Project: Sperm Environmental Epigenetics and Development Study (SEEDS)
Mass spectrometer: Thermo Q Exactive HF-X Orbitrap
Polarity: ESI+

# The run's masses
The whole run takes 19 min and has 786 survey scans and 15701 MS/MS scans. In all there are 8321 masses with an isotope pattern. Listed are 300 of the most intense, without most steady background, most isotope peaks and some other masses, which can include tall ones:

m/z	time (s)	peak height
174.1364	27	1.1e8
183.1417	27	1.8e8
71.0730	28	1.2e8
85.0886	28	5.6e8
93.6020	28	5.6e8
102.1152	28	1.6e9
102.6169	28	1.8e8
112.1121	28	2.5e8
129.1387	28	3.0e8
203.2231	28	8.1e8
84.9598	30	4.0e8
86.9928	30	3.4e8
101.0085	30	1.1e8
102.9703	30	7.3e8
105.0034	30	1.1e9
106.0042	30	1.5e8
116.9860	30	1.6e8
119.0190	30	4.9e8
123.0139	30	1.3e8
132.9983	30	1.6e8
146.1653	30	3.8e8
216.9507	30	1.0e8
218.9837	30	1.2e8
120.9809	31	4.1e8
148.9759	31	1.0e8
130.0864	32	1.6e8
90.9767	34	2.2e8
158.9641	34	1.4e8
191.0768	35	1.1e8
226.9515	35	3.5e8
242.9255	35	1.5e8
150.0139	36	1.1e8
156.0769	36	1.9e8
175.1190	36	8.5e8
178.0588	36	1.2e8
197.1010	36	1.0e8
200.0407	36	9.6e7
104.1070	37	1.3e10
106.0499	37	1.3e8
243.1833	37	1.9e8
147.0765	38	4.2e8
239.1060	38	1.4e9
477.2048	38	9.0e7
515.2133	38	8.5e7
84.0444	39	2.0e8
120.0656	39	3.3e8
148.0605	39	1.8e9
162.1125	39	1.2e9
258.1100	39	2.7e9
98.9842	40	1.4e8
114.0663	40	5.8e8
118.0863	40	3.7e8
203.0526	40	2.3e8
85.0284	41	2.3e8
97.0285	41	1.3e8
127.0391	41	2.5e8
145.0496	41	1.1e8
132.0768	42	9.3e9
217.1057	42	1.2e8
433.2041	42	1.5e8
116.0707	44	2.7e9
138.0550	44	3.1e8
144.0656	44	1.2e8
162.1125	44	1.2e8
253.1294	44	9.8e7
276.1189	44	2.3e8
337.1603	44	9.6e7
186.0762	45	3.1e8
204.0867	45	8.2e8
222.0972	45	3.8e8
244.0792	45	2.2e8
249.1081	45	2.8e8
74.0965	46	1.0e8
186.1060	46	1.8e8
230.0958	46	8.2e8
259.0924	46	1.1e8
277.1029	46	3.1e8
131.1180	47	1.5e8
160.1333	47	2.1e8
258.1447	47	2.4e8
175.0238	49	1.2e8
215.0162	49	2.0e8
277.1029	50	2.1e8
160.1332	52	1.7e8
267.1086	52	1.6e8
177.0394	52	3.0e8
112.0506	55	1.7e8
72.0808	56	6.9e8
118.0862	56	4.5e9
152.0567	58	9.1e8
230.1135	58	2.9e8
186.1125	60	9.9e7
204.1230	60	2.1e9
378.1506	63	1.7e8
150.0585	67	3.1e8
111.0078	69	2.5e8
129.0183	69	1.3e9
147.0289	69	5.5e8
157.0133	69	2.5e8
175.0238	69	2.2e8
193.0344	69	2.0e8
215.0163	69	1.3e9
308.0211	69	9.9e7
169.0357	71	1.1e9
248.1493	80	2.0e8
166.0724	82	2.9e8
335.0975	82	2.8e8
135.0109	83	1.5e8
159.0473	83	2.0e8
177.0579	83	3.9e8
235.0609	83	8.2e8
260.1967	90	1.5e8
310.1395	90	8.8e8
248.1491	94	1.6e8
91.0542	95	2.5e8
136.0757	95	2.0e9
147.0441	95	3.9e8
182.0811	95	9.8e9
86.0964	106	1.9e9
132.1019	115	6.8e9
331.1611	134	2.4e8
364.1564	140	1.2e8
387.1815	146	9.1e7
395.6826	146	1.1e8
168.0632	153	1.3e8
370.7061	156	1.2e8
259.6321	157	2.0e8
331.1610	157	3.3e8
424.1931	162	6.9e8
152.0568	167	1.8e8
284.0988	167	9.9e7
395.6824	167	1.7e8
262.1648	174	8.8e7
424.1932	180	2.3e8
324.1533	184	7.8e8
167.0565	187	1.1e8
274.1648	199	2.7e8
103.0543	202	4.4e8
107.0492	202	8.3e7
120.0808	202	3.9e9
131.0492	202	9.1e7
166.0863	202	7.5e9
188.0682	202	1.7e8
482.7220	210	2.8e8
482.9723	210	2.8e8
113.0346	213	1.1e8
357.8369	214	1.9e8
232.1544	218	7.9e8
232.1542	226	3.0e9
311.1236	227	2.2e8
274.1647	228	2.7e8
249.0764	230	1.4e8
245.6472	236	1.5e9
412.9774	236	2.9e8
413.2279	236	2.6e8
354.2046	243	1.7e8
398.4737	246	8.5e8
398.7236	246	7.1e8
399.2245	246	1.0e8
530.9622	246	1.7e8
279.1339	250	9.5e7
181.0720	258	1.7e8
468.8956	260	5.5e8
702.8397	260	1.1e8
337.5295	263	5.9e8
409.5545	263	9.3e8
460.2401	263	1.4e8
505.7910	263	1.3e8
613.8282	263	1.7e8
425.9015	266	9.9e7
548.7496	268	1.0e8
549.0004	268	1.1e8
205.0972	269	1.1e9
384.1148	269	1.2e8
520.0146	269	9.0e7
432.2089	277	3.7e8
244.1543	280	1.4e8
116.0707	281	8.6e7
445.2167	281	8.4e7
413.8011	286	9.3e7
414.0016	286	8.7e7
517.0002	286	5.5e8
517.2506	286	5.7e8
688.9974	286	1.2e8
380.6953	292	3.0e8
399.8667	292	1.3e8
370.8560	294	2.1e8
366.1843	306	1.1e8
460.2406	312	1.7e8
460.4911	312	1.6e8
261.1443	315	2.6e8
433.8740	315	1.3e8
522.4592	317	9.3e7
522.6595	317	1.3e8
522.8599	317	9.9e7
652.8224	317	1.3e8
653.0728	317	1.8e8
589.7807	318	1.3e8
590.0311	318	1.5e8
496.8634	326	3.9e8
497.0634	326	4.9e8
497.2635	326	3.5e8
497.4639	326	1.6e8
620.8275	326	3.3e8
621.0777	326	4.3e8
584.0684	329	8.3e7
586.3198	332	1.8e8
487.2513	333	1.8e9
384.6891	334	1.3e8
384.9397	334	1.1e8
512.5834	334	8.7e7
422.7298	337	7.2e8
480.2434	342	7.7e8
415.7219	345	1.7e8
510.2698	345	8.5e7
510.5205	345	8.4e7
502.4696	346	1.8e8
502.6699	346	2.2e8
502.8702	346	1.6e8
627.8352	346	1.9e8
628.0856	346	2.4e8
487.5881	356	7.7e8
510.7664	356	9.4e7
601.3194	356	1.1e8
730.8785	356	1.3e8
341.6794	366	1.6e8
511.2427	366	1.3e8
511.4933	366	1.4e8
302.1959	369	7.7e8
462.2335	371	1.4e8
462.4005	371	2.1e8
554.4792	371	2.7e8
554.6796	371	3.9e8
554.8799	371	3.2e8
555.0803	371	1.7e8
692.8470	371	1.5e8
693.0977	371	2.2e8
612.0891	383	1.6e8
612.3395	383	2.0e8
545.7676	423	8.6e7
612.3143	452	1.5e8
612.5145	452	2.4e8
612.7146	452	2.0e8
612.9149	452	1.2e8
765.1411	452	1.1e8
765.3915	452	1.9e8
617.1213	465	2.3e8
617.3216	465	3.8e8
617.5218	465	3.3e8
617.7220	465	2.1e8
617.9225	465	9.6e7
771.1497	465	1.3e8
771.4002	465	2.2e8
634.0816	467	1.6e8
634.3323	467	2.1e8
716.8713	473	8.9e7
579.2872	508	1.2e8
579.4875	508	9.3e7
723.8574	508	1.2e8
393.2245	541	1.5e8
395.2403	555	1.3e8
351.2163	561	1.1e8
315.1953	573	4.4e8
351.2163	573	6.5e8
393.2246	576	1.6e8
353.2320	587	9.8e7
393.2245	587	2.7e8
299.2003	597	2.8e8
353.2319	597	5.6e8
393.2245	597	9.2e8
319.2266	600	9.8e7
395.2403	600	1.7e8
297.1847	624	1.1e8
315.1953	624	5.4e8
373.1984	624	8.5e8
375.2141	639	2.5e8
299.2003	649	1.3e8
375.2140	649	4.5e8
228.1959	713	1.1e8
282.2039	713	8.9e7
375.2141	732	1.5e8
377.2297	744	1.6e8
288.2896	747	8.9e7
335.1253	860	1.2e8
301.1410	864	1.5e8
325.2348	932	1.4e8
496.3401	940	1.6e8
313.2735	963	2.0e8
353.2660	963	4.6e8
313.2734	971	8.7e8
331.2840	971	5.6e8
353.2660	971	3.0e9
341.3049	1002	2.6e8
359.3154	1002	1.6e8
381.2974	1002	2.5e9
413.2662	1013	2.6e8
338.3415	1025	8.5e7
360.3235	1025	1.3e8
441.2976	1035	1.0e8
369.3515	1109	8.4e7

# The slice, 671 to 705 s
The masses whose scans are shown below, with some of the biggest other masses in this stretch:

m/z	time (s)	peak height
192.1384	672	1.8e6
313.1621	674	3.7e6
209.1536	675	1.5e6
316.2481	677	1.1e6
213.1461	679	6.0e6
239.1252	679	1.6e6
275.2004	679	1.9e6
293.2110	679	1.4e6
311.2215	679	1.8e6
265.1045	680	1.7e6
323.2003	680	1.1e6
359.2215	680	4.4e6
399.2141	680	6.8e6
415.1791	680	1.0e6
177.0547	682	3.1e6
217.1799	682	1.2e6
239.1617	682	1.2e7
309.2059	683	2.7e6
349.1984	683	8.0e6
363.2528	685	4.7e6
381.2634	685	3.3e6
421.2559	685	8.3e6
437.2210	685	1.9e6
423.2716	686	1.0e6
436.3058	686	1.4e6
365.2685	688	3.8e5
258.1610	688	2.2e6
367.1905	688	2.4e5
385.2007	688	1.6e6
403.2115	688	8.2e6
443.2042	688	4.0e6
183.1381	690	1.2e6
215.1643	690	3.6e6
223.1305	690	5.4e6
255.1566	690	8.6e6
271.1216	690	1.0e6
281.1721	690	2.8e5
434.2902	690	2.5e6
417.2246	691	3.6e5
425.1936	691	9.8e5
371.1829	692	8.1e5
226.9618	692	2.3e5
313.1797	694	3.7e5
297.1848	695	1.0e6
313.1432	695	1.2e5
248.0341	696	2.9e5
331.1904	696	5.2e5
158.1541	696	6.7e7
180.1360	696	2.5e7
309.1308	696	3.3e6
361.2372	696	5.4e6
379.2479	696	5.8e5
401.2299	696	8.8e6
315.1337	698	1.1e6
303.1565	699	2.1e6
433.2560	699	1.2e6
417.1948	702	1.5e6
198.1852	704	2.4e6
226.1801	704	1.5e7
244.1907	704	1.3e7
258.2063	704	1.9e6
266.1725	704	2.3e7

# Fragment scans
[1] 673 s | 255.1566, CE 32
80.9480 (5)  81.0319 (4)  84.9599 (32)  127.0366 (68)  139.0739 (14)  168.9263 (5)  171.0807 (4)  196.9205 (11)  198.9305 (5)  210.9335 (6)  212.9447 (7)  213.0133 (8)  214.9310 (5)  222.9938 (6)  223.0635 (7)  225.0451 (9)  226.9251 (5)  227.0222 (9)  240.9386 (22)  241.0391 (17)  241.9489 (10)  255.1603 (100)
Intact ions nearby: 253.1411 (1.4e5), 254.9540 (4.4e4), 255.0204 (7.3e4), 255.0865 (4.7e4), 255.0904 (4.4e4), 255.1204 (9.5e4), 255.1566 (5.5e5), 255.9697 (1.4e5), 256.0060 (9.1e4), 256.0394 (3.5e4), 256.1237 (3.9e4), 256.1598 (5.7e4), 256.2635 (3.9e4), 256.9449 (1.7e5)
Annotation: Tentative composition C18H21O+. What was isolated is the M+2 isotope of that ion.

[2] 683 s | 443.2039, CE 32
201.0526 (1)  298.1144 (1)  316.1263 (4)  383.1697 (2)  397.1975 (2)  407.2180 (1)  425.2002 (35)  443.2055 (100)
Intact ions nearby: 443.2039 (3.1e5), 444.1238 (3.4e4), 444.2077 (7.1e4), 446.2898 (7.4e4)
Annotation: The ion is C23H32NaO7+. This scan alone may not settle the call.

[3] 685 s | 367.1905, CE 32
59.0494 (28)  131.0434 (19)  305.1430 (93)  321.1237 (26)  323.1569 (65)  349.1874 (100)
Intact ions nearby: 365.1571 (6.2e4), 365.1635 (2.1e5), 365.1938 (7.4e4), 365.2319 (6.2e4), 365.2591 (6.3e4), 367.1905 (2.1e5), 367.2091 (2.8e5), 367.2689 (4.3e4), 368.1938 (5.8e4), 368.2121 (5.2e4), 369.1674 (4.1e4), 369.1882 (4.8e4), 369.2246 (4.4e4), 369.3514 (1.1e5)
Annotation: The ion is C23H27O4+. This scan alone may not settle the call. The spectrum may be mixed.

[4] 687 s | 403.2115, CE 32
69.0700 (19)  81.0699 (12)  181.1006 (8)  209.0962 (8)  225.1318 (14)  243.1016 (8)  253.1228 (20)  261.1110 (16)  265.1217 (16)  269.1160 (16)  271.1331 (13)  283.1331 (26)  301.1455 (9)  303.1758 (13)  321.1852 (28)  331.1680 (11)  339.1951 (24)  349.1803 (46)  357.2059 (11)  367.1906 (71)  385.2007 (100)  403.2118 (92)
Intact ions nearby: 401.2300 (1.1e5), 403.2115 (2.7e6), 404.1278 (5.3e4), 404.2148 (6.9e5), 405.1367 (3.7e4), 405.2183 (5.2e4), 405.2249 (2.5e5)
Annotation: The ion is C23H31O6+.
Peaks: 403.2118 = precursor | 385.2007 = C23H29O5+ loss of H2O | 367.1906 = C23H27O4+ loss of 2 H2O | 357.2059 = C22H29O4+ loss of CH2O2 | 349.1803 = C23H25O3+ loss of 3 H2O | 339.1951 = C22H27O3+ loss of CH2O2 + H2O | 321.1852 = C22H25O2+ | 283.1331 = C18H19O3+ | 271.1331 = C17H19O3+ | 253.1228 = C17H17O2+ | 243.1016 = C15H15O3+ | 209.0962 = C15H13O+ | 181.1006 = C14H13+ | 81.0699 = C6H9+ | 69.0700 = C5H9+

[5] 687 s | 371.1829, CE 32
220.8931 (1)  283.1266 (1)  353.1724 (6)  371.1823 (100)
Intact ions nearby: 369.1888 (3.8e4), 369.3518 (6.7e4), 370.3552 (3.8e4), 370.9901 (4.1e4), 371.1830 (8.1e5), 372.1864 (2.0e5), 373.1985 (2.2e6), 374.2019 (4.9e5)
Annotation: The ion is C20H28NaO5+.
Peaks: 371.1823 = precursor | 353.1724 = C20H26NaO4+ loss of H2O

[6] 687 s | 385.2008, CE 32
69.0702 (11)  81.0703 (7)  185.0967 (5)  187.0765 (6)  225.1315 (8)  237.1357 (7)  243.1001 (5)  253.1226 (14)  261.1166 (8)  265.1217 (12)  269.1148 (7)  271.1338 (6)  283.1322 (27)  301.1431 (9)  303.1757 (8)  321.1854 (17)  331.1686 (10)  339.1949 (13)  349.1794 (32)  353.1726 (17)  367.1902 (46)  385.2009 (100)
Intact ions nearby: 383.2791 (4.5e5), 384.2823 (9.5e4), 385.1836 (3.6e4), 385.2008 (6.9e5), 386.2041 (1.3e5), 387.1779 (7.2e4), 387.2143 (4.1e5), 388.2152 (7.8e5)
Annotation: Elutes with scan 4, whose fragments include this mass, so it may be a piece broken off in the ion source. From this scan alone: The ion is C23H29O5+.
Peaks: 385.2009 = precursor | 367.1902 = C23H27O4+ loss of H2O | 349.1794 = C23H25O3+ loss of 2 H2O | 339.1949 = C22H27O3+ loss of CH2O2 | 331.1686 = C23H23O2+ loss of 3 H2O | 321.1854 = C22H25O2+ loss of CH2O2 + H2O | 303.1757 = C22H23O+ | 301.1431 = C18H21O4+ loss of C5H8O | 283.1322 = C18H19O3+ | 271.1338 = C17H19O3+ | 265.1217 = C18H17O2+ | 253.1226 = C17H17O2+ | 187.0765 = C12H11O2+ | 185.0967 = C13H13O+ | 81.0703 = C6H9+ | 69.0702 = C5H9+

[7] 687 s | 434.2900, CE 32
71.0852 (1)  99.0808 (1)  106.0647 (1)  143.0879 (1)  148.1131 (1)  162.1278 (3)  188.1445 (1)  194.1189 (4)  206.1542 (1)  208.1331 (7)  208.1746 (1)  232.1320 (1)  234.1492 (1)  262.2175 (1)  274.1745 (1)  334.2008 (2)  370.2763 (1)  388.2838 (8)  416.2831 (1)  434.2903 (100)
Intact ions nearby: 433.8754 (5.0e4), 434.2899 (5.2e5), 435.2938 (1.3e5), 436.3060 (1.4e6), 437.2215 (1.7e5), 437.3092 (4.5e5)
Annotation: The ion is C25H40NO5+.
Peaks: 434.2903 = precursor | 388.2838 = C24H38NO3+ loss of CH2O2 | 334.2008 = C19H28NO4+ | 262.2175 = C17H28NO+ | 234.1492 = C14H20NO2+ | 208.1331 = C12H18NO2+ | 206.1542 = C13H20NO+ | 188.1445 = C13H18N+ | 162.1278 = C11H16N+ | 148.1131 = C10H14N+ | 106.0647 = C7H8N+ | 99.0808 = C6H11O+ | 71.0852 = C5H11+

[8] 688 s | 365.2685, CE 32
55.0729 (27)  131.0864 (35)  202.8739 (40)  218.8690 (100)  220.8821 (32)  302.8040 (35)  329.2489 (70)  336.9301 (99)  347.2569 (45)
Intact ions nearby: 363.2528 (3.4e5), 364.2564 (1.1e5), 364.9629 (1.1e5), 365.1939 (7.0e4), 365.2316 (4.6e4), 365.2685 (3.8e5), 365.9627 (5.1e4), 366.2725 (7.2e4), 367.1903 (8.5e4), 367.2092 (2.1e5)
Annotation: Tentative composition C22H37O4+.

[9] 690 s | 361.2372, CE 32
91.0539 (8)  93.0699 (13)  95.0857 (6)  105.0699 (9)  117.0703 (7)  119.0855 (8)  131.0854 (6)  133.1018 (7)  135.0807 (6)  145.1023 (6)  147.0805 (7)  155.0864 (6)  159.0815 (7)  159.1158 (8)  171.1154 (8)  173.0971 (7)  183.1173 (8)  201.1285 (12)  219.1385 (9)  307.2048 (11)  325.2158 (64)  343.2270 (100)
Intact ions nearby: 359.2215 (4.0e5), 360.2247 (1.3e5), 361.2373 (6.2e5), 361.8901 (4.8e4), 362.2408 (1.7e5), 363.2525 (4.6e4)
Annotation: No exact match. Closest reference: Carboprostacyclin, CCCCCC(O)C=CC1C(O)CC2CC(=CCCCC(=O)O)CC21 ([M+H-H2O]+ 333.2424), shifted by +27.9949 (+CO). That gives C22H33O4+. The link is tentative.
Peaks: 343.2270 = C22H31O3+ loss of H2O | 325.2158 = C22H29O2+ loss of 2 H2O | 307.2048 = C22H27O+ loss of 3 H2O | 219.1385 = C14H19O2+ | 201.1285 = C14H17O+ | 173.0971 = C12H13O+ | 159.0815 = C11H11O+ | 147.0805 = C10H11O+ | 135.0807 = C9H11O+ | 133.1018 = C10H13+ | 131.0854 = C10H11+ | 119.0855 = C9H11+ | 117.0703 = C9H9+ | 105.0699 = C8H9+ | 95.0857 = C7H11+ | 93.0699 = C7H9+ | 91.0539 = C7H7+

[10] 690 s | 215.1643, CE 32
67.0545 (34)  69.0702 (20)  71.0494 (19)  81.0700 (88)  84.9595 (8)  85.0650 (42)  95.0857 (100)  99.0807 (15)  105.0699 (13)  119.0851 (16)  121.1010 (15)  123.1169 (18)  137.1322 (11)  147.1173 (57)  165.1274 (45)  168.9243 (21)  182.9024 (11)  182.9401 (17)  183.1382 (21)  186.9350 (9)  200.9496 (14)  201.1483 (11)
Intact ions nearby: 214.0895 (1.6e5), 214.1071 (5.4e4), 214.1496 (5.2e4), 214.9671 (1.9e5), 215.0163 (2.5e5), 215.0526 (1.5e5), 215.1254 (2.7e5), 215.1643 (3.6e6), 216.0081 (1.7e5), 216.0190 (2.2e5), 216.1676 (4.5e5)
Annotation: Likely formula C12H22O3 ([M+H]+, ion C12H23O3+).
Peaks: 201.1483 = C11H21O3+ loss of CH2 | 183.1382 = C11H19O2+ loss of CH4O | 165.1274 = C11H17O+ | 147.1173 = C11H15+ | 137.1322 = C10H17+ loss of C2H6O3 | 123.1169 = C9H15+ loss of C3H8O3 | 121.1010 = C9H13+ | 119.0851 = C9H11+ | 105.0699 = C8H9+ | 99.0807 = C6H11O+ | 95.0857 = C7H11+ | 85.0650 = C5H9O+ | 81.0700 = C6H9+ | 71.0494 = C4H7O+ | 69.0702 = C5H9+ | 67.0545 = C5H7+

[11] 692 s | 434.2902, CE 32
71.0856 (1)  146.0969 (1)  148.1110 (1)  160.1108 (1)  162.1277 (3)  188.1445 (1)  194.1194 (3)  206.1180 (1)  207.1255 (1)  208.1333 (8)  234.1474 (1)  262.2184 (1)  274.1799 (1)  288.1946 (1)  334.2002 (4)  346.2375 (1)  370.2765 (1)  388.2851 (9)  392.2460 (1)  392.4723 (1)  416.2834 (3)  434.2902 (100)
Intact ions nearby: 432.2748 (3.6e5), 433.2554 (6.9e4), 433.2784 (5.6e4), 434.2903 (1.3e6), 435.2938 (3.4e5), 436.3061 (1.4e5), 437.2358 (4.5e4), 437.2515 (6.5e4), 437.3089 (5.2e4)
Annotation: The ion is C25H40NO5+.
Peaks: 434.2902 = precursor | 388.2851 = C24H38NO3+ loss of CH2O2 | 346.2375 = C21H32NO3+ loss of C4H8O2 | 274.1799 = C17H24NO2+ | 208.1333 = C12H18NO2+ | 207.1255 = C12H17NO2+• | 206.1180 = C12H16NO2+ | 188.1445 = C13H18N+ | 162.1277 = C11H16N+ | 146.0969 = C10H12N+ | 71.0856 = C5H11+

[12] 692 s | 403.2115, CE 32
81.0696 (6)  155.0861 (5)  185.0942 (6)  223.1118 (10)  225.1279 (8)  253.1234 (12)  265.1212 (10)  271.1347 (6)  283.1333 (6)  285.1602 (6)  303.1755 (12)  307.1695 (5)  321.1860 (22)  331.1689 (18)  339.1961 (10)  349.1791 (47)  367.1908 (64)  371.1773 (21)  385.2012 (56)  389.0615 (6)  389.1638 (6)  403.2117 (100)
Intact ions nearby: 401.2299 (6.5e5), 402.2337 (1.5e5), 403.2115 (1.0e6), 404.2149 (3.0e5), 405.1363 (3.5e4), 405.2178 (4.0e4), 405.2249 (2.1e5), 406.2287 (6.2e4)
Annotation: The ion is C23H31O6+.
Peaks: 403.2117 = precursor | 385.2012 = C23H29O5+ loss of H2O | 367.1908 = C23H27O4+ loss of 2 H2O | 349.1791 = C23H25O3+ loss of 3 H2O | 339.1961 = C22H27O3+ loss of CH2O2 + H2O | 331.1689 = C23H23O2+ | 321.1860 = C22H25O2+ | 307.1695 = C21H23O2+ | 303.1755 = C22H23O+ | 283.1333 = C18H19O3+ | 253.1234 = C17H17O2+ | 225.1279 = C16H17O+ | 223.1118 = C16H15O+ | 155.0861 = C12H11+ | 81.0696 = C6H9+

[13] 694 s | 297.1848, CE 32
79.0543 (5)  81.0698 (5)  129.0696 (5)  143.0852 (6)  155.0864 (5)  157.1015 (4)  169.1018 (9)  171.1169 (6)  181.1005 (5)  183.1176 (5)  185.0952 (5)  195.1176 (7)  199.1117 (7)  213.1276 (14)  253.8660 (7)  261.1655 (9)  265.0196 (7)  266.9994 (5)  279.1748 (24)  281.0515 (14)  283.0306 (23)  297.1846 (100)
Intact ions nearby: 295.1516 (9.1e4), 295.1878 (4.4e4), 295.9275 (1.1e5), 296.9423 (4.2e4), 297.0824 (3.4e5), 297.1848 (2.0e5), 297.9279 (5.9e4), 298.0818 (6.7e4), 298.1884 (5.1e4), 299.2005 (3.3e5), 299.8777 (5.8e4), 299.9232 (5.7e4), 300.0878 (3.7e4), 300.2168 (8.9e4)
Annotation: The ion is C20H25O2+.
Peaks: 297.1846 = precursor | 279.1748 = C20H23O+ loss of H2O | 213.1276 = C15H17O+ loss of C5H8O | 199.1117 = C14H15O+ loss of C6H10O | 195.1176 = C15H15+ | 183.1176 = C14H15+ | 181.1005 = C14H13+ | 171.1169 = C13H15+ | 169.1018 = C13H13+ | 157.1015 = C12H13+ | 155.0864 = C12H11+ | 143.0852 = C11H11+ | 129.0696 = C10H9+ | 81.0698 = C6H9+ | 79.0543 = C6H7+

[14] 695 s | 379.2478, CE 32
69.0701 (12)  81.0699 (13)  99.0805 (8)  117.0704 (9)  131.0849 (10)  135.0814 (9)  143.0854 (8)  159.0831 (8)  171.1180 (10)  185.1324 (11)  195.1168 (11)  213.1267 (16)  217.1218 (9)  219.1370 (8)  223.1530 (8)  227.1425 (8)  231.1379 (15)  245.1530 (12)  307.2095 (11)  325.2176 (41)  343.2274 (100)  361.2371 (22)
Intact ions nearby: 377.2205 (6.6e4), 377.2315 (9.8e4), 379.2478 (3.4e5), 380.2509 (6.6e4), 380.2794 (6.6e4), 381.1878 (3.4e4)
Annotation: The ion is C22H35O5+.
Peaks: 361.2371 = C22H33O4+ loss of H2O | 343.2274 = C22H31O3+ loss of 2 H2O | 325.2176 = C22H29O2+ loss of 3 H2O | 245.1530 = C16H21O2+ | 231.1379 = C15H19O2+ | 217.1218 = C14H17O2+ | 195.1168 = C15H15+ | 185.1324 = C14H17+ | 143.0854 = C11H11+ | 135.0814 = C9H11O+ | 131.0849 = C10H11+ | 117.0704 = C9H9+ | 99.0805 = C6H11O+ | 81.0699 = C6H9+ | 69.0701 = C5H9+

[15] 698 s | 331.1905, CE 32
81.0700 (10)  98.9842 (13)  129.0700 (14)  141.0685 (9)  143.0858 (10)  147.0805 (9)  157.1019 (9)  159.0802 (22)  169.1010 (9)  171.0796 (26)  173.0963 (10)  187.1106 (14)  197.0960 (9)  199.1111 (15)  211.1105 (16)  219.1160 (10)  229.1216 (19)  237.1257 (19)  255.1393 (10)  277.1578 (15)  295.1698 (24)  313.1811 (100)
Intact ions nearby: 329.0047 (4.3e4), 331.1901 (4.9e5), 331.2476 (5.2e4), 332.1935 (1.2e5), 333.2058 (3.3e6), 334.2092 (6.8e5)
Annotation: The ion is C20H27O4+.
Peaks: 313.1811 = C20H25O3+ loss of H2O | 295.1698 = C20H23O2+ loss of 2 H2O | 277.1578 = C20H21O+ loss of 3 H2O | 229.1216 = C15H17O2+ | 199.1111 = C14H15O+ | 197.0960 = C14H13O+ | 173.0963 = C12H13O+ | 171.0796 = C12H11O+ | 169.1010 = C13H13+ | 159.0802 = C11H11O+ | 157.1019 = C12H13+ | 147.0805 = C10H11O+ | 143.0858 = C11H11+ | 129.0700 = C10H9+ | 81.0700 = C6H9+

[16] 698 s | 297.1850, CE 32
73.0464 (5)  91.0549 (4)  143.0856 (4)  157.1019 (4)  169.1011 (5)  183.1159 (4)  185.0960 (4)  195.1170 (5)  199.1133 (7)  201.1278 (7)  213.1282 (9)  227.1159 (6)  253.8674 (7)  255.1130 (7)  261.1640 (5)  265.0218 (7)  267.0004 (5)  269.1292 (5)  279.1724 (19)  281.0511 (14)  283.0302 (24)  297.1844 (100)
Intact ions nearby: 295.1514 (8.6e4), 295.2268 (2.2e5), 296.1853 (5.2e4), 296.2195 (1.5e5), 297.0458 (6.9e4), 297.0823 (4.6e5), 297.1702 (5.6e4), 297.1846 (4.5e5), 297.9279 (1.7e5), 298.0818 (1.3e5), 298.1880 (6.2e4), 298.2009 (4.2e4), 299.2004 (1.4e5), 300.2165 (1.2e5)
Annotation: Tentative composition C20H25O2+. This scan alone may not settle the call. The spectrum may be mixed.

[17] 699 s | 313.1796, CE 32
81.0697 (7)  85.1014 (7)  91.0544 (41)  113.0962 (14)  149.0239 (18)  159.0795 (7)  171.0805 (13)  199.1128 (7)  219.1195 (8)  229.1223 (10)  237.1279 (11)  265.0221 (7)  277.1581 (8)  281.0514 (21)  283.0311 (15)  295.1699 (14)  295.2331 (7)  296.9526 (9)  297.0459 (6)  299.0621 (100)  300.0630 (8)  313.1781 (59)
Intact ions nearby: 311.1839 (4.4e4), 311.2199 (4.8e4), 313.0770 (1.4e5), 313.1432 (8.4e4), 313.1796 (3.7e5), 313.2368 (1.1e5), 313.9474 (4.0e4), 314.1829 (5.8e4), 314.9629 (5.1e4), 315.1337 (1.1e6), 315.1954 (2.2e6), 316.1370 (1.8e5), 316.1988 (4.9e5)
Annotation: Losses from the precursor: H2O to 295.1699. Fragments with one fitting formula: 113.0962 C7H13O+, 91.0544 C7H7+, 85.1014 C6H13+, 81.0697 C6H9+.

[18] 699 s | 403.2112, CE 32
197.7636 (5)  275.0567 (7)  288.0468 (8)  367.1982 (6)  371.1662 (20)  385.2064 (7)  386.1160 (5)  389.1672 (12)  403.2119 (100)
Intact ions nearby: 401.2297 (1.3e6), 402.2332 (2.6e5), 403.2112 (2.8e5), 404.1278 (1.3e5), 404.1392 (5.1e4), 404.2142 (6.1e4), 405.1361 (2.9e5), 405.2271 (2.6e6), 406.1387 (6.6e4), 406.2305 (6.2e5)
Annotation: Tentative composition C23H31O6+. This scan alone may not settle the call.

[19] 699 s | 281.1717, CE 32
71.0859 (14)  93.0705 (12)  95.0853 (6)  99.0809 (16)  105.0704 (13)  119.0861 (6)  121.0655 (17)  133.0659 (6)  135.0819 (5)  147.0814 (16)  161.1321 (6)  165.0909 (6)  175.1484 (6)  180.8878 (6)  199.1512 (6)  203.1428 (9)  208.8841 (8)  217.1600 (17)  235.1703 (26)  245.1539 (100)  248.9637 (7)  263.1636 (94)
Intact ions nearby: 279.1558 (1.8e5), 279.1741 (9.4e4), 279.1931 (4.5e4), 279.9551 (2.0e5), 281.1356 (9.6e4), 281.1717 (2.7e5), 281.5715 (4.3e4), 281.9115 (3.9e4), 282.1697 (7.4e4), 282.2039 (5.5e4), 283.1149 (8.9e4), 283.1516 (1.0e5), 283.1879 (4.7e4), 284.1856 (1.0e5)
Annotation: Tentative composition C20H23O+. What was isolated is the M+2 isotope of that ion.

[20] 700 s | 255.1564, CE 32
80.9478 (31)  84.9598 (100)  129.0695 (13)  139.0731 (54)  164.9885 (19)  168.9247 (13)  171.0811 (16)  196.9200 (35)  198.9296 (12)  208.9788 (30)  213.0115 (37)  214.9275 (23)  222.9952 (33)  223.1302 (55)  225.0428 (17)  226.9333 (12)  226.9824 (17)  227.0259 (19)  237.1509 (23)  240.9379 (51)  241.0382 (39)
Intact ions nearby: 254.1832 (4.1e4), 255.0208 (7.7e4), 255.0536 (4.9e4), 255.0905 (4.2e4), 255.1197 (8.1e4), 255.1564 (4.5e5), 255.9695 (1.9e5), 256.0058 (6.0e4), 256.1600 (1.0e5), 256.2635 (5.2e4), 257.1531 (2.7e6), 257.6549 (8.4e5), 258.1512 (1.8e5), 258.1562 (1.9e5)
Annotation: Losses from the precursor: CH4O to 223.1302.

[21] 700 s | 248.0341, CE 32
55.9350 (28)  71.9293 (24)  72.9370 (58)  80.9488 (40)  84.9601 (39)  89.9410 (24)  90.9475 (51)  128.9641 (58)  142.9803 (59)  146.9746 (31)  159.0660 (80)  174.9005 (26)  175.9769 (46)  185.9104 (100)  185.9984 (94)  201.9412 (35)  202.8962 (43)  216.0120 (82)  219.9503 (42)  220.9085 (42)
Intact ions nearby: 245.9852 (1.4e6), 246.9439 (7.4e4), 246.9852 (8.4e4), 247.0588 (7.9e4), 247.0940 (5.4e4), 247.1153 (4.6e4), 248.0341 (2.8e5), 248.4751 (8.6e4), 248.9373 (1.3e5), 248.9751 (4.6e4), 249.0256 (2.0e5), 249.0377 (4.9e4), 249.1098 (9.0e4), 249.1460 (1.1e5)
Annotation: Likely inorganic or metal-containing ion.

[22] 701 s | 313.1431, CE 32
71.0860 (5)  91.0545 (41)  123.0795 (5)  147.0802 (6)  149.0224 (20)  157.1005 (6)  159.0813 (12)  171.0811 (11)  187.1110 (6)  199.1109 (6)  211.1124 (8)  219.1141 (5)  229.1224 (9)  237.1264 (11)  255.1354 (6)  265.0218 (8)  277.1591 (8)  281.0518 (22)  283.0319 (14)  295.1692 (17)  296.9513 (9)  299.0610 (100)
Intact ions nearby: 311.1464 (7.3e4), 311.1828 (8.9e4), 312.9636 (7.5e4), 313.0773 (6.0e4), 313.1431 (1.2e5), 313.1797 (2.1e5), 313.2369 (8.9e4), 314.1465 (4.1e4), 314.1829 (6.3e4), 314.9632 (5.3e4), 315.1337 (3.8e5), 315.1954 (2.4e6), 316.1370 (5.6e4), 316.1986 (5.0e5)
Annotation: Fragments with one fitting formula: 91.0545 C7H7+, 71.0860 C5H11+. The spectrum may be mixed.

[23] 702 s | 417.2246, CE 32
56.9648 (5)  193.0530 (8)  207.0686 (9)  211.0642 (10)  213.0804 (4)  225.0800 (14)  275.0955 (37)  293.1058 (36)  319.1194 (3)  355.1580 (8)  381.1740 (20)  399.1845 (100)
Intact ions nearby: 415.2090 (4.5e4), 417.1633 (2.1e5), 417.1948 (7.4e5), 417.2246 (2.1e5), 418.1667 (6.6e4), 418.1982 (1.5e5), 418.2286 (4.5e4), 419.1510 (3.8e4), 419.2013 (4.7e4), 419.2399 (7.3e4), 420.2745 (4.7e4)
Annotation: Tentative composition C22H34NaO6+. Another ion of the same compound would help confirm this. The spectrum may be mixed.

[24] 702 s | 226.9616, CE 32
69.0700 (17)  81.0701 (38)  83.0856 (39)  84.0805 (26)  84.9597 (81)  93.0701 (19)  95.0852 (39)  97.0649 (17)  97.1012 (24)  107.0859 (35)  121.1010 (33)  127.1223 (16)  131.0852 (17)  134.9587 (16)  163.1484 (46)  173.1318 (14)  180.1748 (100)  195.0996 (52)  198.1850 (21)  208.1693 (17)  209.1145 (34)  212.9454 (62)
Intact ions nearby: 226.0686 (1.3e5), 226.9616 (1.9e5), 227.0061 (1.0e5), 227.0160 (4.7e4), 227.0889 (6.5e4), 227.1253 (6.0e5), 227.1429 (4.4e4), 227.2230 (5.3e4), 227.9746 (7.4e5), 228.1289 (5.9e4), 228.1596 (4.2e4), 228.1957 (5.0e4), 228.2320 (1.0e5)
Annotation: Unassigned. The spectrum may be mixed.

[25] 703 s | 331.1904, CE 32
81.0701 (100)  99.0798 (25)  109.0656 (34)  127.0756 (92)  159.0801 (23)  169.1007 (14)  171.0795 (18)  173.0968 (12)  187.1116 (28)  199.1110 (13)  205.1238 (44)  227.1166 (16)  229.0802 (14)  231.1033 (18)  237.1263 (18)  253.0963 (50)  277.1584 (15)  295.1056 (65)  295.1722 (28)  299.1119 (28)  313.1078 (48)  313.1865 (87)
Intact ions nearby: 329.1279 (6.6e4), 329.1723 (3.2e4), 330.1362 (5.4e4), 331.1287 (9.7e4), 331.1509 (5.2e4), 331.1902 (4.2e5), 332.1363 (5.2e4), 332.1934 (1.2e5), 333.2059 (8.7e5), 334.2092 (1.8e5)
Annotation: Losses from the precursor: 3 H2O to 277.1584. Fragments with one fitting formula: 169.1007 C13H13+, 127.0756 C7H11O2+, 81.0701 C6H9+.

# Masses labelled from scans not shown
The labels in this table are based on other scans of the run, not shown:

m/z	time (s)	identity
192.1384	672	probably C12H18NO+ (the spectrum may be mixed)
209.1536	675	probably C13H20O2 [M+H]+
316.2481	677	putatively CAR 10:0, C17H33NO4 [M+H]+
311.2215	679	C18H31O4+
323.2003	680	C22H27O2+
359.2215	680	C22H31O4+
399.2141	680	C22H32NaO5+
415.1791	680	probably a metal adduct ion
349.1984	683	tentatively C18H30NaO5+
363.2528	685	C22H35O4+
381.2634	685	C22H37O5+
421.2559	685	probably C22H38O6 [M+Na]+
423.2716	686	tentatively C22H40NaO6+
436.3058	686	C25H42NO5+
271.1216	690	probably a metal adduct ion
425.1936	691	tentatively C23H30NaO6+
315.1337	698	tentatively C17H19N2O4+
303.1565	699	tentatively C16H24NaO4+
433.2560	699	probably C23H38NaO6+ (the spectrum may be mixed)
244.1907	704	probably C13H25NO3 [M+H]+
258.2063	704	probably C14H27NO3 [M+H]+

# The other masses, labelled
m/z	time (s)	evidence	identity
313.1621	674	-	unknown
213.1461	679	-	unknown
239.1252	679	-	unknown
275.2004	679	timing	probably [M+H-2H2O]+ of the molecule that gives 311.2215 (C18H30O4)
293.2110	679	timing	probably [M+H-H2O]+ of the molecule that gives 311.2215 (C18H30O4)
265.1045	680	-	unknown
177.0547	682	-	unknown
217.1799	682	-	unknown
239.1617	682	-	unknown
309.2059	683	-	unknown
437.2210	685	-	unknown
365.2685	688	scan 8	tentatively C22H37O4+
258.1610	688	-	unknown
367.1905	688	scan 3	probably C23H27O4+ (the spectrum may be mixed)
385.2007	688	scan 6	C23H29O5+
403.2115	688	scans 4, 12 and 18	C23H31O6+
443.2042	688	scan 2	probably C23H32NaO7+
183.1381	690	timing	probably an in-source fragment of the molecule that gives 215.1643 (C12H22O3)
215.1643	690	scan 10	probably C12H22O3 [M+H]+
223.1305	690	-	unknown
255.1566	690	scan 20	unknown
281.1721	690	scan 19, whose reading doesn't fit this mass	unknown
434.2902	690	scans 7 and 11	C25H40NO5+
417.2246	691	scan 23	tentatively C22H34NaO6+ (the spectrum may be mixed)
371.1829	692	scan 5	C20H28NaO5+
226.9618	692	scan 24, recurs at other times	unknown (perhaps background, or a peak's tail)
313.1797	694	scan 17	unknown
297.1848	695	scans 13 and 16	C20H25O2+
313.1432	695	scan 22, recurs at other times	unknown (perhaps background, or a peak's tail)
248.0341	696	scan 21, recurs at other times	probably an inorganic or metal-containing ion (perhaps background, or a peak's tail)
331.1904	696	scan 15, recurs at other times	C20H27O4+ (perhaps background, or a peak's tail)
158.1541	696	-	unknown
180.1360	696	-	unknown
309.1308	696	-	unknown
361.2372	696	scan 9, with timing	probably [M+H-H2O]+ of the molecule that gives 379.2479 (C22H34O5)
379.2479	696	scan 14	C22H35O5+, which with 401.2299 and 361.2372 fits [M+H]+ of C22H34O5
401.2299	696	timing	probably [M+Na]+ of the molecule that gives 379.2479 (C22H34O5)
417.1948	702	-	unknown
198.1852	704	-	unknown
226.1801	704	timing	probably [M+H-H2O]+ of the molecule that gives 244.1907 (C13H25NO3)
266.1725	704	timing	probably [M+Na]+ of the molecule that gives 244.1907 (C13H25NO3)

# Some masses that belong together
- At 679 s, 3 masses probably come from one molecule, C18H30O4: 311.2215 [M+H]+, 293.2110 [M+H-H2O]+ and 275.2004 [M+H-2H2O]+.
- At 690 s, 2 masses probably come from one molecule, C12H22O3: 215.1643 [M+H]+ and 183.1381 fragment.
- At 696 s, 3 masses probably come from one molecule, C22H34O5: 379.2479 [M+H]+, 401.2299 [M+Na]+ and 361.2372 [M+H-H2O]+.
- At 704 s, 3 masses probably come from one molecule, C13H25NO3: 244.1907 [M+H]+, 266.1725 [M+Na]+ and 226.1801 [M+H-H2O]+.